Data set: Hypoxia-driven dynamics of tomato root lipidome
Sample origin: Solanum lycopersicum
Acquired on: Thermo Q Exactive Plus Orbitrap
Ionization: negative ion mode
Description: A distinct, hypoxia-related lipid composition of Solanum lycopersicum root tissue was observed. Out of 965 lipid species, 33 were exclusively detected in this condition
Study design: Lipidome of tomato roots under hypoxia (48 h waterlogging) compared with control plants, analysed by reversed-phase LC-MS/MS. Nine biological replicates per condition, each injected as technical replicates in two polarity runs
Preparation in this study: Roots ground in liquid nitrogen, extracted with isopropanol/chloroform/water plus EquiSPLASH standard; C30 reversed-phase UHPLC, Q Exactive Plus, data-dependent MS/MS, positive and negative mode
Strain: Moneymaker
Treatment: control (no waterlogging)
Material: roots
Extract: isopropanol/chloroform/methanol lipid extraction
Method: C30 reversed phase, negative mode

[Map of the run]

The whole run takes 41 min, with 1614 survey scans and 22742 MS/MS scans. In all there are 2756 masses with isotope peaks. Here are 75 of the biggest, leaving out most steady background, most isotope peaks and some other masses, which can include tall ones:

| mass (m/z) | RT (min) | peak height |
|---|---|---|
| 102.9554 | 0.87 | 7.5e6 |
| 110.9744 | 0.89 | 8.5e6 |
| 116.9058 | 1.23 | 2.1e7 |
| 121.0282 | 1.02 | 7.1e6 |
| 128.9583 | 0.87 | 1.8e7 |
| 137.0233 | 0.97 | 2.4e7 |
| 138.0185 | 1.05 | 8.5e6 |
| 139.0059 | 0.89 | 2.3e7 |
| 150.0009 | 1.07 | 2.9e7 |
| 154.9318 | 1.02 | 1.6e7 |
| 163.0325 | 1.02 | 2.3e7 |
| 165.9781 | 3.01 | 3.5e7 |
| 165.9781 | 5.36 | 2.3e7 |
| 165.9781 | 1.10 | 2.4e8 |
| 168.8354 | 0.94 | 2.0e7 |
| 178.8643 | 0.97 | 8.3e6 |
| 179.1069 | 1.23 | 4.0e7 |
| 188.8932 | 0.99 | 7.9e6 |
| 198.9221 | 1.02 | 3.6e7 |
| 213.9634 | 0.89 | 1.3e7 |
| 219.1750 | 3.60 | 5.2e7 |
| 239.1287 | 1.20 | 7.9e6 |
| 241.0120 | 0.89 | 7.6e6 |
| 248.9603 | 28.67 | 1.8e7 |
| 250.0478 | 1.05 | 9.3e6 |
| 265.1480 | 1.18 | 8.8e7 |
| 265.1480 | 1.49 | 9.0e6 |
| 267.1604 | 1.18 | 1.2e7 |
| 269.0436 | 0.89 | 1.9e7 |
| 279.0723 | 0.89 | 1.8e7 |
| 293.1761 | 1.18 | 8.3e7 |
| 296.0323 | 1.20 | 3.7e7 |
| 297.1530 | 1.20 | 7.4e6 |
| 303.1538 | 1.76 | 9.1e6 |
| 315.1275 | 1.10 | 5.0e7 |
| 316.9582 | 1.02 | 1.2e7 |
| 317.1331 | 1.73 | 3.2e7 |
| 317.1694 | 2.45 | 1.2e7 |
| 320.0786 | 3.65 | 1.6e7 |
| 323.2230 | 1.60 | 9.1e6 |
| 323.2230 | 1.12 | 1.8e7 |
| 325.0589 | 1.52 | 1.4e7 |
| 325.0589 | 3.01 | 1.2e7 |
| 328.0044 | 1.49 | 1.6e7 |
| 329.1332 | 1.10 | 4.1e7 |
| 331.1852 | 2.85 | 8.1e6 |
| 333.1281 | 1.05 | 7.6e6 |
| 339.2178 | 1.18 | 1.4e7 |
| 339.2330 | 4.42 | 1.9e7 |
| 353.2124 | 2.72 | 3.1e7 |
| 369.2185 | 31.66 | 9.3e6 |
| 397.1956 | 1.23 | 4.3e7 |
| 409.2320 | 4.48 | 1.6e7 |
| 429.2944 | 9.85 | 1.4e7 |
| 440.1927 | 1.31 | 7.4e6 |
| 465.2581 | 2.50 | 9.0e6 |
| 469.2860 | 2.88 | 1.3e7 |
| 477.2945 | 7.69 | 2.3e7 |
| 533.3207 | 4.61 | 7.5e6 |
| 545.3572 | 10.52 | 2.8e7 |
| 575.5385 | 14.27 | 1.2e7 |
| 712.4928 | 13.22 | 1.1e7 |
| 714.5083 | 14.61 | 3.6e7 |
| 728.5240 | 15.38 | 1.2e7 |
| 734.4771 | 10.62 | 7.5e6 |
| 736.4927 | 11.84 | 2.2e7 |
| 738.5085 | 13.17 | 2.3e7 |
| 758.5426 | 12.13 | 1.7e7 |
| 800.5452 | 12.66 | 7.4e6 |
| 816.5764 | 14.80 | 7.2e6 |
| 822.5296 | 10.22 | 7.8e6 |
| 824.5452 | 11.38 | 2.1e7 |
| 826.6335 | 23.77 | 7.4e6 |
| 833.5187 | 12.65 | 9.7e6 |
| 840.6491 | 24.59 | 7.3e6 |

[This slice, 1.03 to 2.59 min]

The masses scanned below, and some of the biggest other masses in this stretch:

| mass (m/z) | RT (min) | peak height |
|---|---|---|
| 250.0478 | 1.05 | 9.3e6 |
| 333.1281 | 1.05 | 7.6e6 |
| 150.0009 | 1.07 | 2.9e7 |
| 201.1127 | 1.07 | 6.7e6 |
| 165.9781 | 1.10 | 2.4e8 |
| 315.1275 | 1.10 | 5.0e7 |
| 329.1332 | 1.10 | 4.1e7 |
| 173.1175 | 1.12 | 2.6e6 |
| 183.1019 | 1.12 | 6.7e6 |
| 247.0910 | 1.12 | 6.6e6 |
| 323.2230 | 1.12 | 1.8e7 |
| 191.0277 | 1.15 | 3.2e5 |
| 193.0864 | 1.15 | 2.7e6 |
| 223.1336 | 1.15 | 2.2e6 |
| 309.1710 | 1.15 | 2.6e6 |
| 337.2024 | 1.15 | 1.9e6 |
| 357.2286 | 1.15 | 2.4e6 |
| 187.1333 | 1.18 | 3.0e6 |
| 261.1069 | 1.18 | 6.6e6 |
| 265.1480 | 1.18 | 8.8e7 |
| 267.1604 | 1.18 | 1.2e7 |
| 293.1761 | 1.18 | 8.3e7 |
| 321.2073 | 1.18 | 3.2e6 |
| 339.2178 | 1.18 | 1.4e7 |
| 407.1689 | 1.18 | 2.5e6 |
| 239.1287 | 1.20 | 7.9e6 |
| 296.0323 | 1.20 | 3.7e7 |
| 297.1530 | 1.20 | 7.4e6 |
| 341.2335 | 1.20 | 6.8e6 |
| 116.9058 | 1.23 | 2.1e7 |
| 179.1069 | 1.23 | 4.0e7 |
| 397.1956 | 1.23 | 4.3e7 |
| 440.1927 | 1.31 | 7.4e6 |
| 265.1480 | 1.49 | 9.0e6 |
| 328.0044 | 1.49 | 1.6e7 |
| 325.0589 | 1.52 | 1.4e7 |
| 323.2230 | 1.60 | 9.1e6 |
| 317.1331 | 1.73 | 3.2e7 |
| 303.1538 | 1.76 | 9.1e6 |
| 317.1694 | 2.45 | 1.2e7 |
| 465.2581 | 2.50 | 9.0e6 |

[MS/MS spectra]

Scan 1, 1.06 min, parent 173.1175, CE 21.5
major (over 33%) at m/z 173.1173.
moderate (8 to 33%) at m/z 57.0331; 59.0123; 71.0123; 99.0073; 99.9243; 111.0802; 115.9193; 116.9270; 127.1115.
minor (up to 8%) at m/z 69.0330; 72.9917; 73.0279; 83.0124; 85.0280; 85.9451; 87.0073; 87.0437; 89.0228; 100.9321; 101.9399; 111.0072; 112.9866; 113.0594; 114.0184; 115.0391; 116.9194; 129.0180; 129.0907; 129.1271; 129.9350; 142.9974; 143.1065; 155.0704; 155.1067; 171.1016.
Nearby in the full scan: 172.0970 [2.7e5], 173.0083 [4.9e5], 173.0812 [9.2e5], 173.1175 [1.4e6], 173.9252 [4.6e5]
Mass differences fit CH2O2 to 127.1115. The spectrum may be mixed.

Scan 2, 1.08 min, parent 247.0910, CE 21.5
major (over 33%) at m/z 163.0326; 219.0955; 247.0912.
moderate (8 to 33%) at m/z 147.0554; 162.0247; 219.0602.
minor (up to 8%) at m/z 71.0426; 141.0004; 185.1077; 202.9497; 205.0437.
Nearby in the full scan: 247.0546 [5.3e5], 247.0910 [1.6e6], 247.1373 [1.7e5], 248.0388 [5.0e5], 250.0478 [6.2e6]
Mass differences fit CO to 219.0955, C2H4 to 219.0602.

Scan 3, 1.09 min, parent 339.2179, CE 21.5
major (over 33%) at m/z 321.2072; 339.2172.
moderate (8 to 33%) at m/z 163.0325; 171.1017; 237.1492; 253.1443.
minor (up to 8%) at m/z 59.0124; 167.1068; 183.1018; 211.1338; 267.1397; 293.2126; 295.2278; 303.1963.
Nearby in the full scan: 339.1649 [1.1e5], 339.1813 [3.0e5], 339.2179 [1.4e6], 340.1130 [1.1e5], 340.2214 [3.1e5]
Ion C19H31O5-, likely [M-H]- of C19H32O5; structure open.
Peak formulas, by exact mass:
m/z 167.1068 C10H15O2-
m/z 171.1017 C9H15O3-
m/z 237.1492 C14H21O3-
m/z 253.1443 C14H21O4- loss of C5H10O
m/z 295.2278 C18H31O3- loss of CO2
m/z 303.1963 C19H27O3- loss of 2 H2O
m/z 321.2072 C19H29O4- loss of H2O
m/z 339.2172 C19H31O5- precursor

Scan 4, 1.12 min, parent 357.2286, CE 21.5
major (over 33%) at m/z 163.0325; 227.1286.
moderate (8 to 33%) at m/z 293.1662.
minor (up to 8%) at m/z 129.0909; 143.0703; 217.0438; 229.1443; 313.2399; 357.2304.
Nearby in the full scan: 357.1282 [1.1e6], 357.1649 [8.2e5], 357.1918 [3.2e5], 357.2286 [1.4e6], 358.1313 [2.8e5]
Ion formula C19H33O6-; adduct and structure open. This ion alone may not settle the call. Some main peaks are unassigned, so the spectrum may be mixed. The spectrum may be mixed.

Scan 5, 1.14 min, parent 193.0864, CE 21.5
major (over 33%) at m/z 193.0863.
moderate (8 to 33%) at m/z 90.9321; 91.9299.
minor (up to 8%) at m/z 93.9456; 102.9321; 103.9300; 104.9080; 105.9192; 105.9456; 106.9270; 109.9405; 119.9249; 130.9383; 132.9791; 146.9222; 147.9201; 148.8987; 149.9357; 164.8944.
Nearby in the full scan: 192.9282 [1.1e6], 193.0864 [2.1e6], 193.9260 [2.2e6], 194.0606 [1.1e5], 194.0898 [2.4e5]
Likely inorganic or metal-containing ion.

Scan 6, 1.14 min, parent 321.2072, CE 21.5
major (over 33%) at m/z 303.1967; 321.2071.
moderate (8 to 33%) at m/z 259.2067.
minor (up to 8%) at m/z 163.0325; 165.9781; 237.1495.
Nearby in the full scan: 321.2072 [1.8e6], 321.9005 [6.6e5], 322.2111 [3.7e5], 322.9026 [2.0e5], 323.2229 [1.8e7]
Elutes with scan 3, and together they fit one molecule, C19H32O5, as [M-H]- there and [M-H-H2O]- here. The ion is then C19H29O4-.
Peak formulas, by exact mass:
m/z 237.1495 C14H21O3- loss of C5H8O
m/z 259.2067 C18H27O- loss of CH2O3
m/z 303.1967 C19H27O3- loss of H2O
m/z 321.2071 C19H29O4- precursor

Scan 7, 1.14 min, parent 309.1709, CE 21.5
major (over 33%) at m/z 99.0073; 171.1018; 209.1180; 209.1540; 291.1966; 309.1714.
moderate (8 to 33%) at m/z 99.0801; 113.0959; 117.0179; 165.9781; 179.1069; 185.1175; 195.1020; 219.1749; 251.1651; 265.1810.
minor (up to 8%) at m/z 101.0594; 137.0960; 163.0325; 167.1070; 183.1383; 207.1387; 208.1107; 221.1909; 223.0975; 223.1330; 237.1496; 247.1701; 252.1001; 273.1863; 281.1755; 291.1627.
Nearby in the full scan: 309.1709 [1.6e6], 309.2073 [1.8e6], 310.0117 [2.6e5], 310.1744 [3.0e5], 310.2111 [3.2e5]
Ion C17H25O5-, likely [M-H]- of C17H26O5; structure open. The spectrum may be mixed.
Peak formulas, by exact mass:
m/z 167.1070 C10H15O2-
m/z 171.1018 C9H15O3-
m/z 179.1069 C11H15O2-
m/z 185.1175 C10H17O3-
m/z 195.1020 C11H15O3-
m/z 207.1387 C13H19O2-
m/z 209.1180 C12H17O3-
m/z 209.1540 C13H21O2-
m/z 219.1749 C15H23O- loss of C2H2O4
m/z 223.0975 C12H15O4- loss of C5H10O
m/z 223.1330 C13H19O3- loss of C4H6O2
m/z 247.1701 C16H23O2- loss of CH2O3
m/z 251.1651 C15H23O3- loss of C2H2O2
m/z 265.1810 C16H25O3- loss of CO2
m/z 281.1755 C16H25O4- loss of CO
m/z 309.1714 C17H25O5- precursor

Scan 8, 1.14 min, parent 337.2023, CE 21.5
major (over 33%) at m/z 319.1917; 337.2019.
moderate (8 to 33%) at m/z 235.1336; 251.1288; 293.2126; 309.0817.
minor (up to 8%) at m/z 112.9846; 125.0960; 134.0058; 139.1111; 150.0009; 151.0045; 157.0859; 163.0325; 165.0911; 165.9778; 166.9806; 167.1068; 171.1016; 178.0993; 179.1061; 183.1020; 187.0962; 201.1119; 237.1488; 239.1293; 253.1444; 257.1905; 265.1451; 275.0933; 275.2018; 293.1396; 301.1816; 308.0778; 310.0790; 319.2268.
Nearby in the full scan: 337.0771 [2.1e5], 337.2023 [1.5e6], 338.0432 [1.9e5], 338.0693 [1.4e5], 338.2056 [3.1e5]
Ion C19H29O5-, likely [M-H]- of C19H30O5; structure open.
Peak formulas, by exact mass:
m/z 167.1068 C10H15O2-
m/z 183.1020 C10H15O3-
m/z 235.1336 C14H19O3-
m/z 239.1293 C13H19O4- loss of C6H10O
m/z 251.1288 C14H19O4- loss of C5H10O
m/z 253.1444 C14H21O4- loss of C5H8O
m/z 265.1451 C15H21O4- loss of C4H8O
m/z 275.2018 C18H27O2- loss of CH2O3
m/z 293.1396 C16H21O5- loss of C3H8
m/z 293.2126 C18H29O3- loss of CO2
m/z 301.1816 C19H25O3- loss of 2 H2O
m/z 319.1917 C19H27O4- loss of H2O
m/z 337.2019 C19H29O5- precursor

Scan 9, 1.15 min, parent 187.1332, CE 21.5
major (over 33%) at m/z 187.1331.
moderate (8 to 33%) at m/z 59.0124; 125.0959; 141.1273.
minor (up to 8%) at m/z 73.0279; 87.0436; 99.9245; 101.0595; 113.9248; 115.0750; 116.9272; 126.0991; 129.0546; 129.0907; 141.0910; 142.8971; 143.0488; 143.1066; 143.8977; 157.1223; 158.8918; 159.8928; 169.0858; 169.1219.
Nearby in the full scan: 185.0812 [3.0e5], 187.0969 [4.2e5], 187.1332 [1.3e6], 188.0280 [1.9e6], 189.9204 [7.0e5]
Mass differences fit CH2O to 157.1223, CH2O2 to 141.1273.

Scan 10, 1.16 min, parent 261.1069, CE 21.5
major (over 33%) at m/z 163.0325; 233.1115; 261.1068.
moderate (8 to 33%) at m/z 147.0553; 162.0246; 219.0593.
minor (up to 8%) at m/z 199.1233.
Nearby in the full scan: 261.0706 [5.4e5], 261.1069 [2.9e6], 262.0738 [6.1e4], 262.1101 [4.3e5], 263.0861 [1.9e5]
Mass differences fit CO to 233.1115, C3H6 to 219.0593.

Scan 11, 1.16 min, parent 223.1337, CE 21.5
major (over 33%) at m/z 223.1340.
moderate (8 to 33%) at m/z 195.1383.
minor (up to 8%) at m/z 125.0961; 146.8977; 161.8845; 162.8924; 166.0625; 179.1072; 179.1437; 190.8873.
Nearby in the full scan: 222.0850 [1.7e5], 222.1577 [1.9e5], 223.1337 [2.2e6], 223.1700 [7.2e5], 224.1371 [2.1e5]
Ion formula C13H19O3-; adduct and structure open. May be an in-source fragment.
Peak formulas, by exact mass:
m/z 179.1072 C11H15O2- loss of C2H4O
m/z 179.1437 C12H19O- loss of CO2
m/z 195.1383 C12H19O2- loss of CO
m/z 223.1340 C13H19O3- precursor

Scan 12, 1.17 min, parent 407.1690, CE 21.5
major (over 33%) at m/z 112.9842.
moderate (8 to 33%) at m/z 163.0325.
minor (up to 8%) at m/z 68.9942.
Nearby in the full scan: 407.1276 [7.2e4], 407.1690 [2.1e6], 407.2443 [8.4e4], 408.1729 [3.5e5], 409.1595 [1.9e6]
Ion formula C19H26F3O6-; adduct and structure open. This ion alone may not settle the call.

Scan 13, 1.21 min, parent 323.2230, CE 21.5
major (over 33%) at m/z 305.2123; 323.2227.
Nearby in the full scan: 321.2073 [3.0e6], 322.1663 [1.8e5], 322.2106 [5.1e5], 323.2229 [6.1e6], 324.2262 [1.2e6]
Ion C19H31O4-, likely [M-H]- of C19H32O4; structure open.
Peak formulas, by exact mass:
m/z 305.2123 C19H29O3- loss of H2O
m/z 323.2227 C19H31O4- precursor

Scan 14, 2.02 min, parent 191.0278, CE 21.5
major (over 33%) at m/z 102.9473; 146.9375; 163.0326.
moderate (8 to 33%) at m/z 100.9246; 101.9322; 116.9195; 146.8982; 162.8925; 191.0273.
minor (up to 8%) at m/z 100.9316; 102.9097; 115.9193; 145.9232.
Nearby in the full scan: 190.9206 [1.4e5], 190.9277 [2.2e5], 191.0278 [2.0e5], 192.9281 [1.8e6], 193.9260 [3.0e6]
Likely inorganic or metal-containing ion. The spectrum may be mixed.

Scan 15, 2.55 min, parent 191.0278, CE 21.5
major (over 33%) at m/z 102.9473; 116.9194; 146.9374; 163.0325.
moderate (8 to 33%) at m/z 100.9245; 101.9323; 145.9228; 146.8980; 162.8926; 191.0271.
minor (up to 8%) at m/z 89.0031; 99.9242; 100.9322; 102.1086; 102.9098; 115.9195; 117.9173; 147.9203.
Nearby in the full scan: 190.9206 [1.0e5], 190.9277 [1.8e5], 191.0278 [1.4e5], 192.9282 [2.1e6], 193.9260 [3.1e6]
Likely inorganic or metal-containing ion. The spectrum may be mixed.

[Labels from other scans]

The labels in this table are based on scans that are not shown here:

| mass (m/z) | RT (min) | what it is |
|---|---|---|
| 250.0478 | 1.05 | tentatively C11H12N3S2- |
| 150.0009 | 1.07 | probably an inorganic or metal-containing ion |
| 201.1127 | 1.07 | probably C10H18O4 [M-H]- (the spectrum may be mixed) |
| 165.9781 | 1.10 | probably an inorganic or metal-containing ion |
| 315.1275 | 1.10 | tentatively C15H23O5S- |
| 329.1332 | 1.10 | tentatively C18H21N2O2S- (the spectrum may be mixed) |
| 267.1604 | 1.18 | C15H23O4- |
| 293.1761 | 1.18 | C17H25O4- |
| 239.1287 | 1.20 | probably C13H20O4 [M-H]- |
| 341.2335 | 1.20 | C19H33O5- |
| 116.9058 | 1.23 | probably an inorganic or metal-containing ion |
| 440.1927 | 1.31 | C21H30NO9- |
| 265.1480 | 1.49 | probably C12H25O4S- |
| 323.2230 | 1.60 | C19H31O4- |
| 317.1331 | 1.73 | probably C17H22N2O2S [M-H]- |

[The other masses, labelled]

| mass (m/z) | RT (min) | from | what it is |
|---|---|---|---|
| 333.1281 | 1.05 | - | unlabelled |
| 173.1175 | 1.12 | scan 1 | unlabelled |
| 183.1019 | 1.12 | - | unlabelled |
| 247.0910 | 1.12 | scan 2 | unlabelled |
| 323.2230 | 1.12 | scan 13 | probably C19H32O4 [M-H]- |
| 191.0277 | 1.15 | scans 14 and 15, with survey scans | probably an isotope peak of 188.0281 |
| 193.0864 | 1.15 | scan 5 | probably an inorganic or metal-containing ion |
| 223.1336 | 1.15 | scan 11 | probably C13H19O3- |
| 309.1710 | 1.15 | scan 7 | probably C17H26O5 [M-H]- (the spectrum may be mixed) |
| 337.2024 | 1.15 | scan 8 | probably C19H30O5 [M-H]- |
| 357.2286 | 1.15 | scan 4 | probably C19H33O6- (the spectrum may be mixed) |
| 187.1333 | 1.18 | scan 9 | unlabelled |
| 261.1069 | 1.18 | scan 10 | unlabelled |
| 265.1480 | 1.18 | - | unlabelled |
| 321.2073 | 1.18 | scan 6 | C19H29O4- |
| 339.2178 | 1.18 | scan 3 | probably C19H32O5 [M-H]- |
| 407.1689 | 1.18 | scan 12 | probably C19H26F3O6- |
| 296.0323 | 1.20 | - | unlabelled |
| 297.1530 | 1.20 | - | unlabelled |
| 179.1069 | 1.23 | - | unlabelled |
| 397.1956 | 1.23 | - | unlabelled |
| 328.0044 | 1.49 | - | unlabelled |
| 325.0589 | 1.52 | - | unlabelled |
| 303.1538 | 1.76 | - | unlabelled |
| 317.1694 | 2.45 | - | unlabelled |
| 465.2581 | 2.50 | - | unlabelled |